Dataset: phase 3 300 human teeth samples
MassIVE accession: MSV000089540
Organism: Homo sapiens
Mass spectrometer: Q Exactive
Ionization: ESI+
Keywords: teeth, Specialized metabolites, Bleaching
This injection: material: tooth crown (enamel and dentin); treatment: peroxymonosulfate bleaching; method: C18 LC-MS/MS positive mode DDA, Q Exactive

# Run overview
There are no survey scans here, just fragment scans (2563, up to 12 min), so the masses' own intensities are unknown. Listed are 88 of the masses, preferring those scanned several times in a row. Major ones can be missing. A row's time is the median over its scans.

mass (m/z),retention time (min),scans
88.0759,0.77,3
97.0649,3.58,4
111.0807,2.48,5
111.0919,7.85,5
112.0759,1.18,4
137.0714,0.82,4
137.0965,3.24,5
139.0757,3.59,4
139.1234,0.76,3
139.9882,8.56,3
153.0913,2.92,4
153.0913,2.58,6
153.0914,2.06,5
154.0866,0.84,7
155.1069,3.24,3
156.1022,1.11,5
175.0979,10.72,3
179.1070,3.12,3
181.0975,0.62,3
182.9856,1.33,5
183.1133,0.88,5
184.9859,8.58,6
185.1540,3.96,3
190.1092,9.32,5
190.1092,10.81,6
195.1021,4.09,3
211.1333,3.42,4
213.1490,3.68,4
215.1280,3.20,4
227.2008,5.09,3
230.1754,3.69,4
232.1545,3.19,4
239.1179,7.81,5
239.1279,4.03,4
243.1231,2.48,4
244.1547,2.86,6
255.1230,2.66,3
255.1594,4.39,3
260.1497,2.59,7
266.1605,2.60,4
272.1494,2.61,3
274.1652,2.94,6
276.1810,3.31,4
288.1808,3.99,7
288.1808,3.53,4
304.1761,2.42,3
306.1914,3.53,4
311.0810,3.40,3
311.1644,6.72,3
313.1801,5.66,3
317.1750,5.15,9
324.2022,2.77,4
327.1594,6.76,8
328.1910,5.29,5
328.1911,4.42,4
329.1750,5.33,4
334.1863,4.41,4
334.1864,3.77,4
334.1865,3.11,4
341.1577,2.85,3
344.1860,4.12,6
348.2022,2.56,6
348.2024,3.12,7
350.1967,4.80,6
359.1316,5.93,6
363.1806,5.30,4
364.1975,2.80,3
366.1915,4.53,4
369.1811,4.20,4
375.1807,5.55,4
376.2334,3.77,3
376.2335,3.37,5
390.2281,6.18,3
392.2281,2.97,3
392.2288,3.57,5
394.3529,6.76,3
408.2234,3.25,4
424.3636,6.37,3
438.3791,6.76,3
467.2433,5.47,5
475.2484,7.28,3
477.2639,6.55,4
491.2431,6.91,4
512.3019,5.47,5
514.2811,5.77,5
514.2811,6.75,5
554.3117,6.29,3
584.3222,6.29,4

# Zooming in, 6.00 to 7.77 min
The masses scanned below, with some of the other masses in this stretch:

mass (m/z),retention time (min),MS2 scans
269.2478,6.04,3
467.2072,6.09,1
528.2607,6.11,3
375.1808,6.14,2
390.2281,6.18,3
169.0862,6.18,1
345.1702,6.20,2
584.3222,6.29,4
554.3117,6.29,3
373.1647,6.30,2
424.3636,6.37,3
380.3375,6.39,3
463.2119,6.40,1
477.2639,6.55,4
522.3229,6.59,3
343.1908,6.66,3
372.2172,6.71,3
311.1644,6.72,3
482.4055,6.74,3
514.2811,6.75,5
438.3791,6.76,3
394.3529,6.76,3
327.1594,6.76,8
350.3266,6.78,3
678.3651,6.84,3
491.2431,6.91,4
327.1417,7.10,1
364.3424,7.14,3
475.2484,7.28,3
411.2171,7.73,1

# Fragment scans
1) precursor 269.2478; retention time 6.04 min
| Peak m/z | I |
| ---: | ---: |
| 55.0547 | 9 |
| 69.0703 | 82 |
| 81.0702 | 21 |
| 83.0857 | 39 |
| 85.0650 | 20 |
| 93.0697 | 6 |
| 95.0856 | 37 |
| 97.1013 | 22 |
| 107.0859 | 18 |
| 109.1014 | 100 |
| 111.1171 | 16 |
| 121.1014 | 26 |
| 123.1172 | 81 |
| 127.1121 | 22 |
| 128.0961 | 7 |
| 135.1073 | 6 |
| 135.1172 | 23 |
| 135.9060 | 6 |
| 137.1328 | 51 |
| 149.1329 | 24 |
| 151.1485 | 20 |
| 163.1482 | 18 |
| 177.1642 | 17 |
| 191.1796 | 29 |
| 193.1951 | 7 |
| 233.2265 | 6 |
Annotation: Assigned product ions: 137.1328 C10H17+, 123.1172 C9H15+, 109.1014 C8H13+, 95.0856 C7H11+, 83.0857 C6H11+, 69.0703 C5H9+. C17H33O2+; most likely C17H32O2 as [M+H]+. No structure assigned.
Chance of each structure for C17H32O2 [M+H]+: CC(O)CC1C(C)(O)CCC2C(C)(C)CCCC21C 16%; other 84%

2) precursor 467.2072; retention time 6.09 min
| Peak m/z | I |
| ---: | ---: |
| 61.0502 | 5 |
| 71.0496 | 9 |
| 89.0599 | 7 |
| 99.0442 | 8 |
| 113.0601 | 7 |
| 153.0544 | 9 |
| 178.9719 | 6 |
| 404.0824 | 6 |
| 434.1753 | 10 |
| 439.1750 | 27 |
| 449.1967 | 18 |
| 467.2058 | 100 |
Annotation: Ion formula probably C27H31O7+.

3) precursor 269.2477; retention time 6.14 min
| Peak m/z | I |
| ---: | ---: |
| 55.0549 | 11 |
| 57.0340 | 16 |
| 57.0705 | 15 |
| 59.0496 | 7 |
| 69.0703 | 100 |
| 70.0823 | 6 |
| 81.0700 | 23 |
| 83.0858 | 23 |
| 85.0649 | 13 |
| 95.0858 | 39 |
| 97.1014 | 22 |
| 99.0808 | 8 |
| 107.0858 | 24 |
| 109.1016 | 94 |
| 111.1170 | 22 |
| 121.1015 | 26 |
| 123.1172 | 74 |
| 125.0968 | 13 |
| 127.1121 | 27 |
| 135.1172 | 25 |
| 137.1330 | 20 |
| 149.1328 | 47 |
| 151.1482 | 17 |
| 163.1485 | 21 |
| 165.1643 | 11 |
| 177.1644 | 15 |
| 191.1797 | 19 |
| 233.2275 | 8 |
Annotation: Fragments: 109.1016 C8H13+, 69.0703 C5H9+. C17H33O2+; most likely C17H32O2 as [M+H]+. No structure assigned.
Chance of each structure for C17H32O2 [M+H]+: CC(O)CC1C(C)(O)CCC2C(C)(C)CCCC21C 16%; other 84%

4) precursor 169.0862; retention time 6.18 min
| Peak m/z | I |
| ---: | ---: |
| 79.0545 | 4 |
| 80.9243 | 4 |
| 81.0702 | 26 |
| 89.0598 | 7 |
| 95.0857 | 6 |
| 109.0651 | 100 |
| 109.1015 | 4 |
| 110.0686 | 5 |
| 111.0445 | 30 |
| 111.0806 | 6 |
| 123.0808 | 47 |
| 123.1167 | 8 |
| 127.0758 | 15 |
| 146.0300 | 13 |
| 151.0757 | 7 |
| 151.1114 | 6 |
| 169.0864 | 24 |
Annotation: Ion formula C9H13O3+; adduct and structure open.

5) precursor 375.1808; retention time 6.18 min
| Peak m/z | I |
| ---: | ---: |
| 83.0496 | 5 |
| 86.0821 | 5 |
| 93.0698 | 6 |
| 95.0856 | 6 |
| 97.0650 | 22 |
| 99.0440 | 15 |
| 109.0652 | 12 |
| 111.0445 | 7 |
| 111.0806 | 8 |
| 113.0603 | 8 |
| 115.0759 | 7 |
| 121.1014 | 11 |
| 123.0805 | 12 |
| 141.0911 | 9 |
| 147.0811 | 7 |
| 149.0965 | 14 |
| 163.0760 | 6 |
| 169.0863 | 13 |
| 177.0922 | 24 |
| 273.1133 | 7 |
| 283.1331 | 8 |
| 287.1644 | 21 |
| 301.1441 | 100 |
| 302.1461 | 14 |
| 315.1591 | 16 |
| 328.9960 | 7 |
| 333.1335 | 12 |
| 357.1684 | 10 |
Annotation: Fragments: 301.1441 C18H21O4+, 177.0922 C11H13O2+. Ion formula C21H27O6+; adduct and structure open.

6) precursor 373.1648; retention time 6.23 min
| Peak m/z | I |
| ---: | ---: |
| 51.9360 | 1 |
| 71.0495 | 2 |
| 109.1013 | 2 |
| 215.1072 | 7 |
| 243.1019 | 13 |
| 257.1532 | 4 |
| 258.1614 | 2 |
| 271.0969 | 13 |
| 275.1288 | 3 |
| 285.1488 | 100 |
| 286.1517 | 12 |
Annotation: Ion formula probably C21H25O6+.

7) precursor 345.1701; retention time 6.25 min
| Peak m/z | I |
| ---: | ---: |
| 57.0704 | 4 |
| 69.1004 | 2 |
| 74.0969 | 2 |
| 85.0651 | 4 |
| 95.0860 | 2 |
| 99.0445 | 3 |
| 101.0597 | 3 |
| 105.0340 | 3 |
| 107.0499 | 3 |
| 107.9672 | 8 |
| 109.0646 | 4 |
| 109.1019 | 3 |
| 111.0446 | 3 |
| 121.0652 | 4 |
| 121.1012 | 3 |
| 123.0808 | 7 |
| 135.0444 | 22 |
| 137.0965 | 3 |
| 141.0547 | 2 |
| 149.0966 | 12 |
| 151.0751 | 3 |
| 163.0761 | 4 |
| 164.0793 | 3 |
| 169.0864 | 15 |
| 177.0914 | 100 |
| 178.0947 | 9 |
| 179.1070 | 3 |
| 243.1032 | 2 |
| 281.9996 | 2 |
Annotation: C20H25O5+; most likely C20H24O5 as [M+H]+. No structure assigned.

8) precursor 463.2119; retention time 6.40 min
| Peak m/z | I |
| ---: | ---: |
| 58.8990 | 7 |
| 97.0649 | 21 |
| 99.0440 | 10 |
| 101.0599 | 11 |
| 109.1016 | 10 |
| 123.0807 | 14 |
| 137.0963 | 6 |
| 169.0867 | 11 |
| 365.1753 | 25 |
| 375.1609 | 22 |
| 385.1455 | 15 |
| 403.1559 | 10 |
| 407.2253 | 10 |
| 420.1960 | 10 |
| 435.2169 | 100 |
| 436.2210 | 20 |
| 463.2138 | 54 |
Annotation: Fragments: 435.2169 C27H31O5+, 375.1609 C24H23O4+, 365.1753 C23H25O4+, 97.0649 C6H9O+. Precursor ion composition C28H31O6+; no structure assigned.

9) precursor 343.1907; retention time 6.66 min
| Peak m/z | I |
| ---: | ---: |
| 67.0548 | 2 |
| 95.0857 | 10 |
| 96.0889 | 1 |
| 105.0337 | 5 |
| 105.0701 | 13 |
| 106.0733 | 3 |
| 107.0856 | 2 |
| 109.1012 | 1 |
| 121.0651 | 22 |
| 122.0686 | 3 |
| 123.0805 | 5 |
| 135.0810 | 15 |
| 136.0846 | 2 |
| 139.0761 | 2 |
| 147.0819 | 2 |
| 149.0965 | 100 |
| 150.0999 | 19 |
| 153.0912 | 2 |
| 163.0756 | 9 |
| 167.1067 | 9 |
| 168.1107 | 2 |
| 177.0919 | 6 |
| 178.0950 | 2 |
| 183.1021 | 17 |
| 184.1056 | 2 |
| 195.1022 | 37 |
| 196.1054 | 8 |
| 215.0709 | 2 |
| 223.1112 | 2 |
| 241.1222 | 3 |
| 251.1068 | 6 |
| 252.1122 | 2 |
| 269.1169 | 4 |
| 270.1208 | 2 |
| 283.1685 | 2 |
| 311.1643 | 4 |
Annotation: Fragments: 195.1022 C11H15O3+, 149.0965 C10H13O+. C21H27O4+; most likely C21H26O4 as [M+H]+. No structure assigned.
Chance of each structure: Cinerin ii, CC=CCC1=C(C)C(OC(=O)C2C(C=C(C)C(=O)OC)C2(C)C)CC1=O as [M+H-H2O]+ 15%; Trichoether B, CC=CC=CC=C(C=O)C(OCc1c(O)cccc1CCC)C(C)=O as [M+H]+ 7%; other 78%

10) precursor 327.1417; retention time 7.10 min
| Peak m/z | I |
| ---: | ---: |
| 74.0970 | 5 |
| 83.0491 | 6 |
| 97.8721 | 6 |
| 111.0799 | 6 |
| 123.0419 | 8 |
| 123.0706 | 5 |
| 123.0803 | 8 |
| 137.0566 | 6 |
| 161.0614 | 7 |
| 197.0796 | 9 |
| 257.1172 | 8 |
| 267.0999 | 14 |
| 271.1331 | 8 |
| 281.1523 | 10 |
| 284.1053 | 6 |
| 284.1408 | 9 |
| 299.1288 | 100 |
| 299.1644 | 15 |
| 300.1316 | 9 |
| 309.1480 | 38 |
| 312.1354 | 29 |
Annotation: Ion formula probably C14H24NaO7+. This spectrum alone may not be enough to confirm it.

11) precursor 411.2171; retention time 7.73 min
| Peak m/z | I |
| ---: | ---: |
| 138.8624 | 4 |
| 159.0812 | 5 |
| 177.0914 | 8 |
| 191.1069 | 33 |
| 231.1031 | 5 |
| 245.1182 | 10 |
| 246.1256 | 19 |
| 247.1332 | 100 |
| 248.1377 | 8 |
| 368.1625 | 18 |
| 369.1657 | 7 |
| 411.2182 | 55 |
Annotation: Precursor ion composition C25H31O5+; no structure assigned.

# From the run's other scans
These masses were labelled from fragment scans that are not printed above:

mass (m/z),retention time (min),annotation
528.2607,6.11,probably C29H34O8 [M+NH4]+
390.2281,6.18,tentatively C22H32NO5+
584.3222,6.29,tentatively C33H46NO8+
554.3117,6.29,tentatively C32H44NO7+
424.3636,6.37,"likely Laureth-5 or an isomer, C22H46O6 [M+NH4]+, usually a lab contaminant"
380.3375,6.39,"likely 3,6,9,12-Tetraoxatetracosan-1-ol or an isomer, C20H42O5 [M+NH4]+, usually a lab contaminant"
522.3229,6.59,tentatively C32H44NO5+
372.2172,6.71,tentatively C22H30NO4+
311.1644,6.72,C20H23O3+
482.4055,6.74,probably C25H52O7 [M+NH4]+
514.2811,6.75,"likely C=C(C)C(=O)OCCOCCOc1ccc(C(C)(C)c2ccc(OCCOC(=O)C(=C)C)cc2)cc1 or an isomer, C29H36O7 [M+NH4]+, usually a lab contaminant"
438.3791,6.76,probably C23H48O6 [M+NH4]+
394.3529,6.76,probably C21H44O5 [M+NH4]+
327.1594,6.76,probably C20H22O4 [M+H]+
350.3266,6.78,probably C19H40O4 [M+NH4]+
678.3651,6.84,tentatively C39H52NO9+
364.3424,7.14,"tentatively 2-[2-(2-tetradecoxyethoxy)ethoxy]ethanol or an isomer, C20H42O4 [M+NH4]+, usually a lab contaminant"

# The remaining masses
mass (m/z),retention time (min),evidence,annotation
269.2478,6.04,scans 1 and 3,probably C17H32O2 [M+H]+
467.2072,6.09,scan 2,tentatively C27H31O7+
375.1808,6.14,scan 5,C21H27O6+
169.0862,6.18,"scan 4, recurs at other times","C9H13O3+ (perhaps background, or a peak's tail)"
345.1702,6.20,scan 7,probably C20H24O5 [M+H]+
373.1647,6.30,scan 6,tentatively C21H25O6+
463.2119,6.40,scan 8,C28H31O6+
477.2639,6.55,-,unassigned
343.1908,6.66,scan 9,probably C21H26O4 [M+H]+
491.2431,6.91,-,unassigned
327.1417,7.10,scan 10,tentatively C14H24NaO7+
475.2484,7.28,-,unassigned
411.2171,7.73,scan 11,C25H31O5+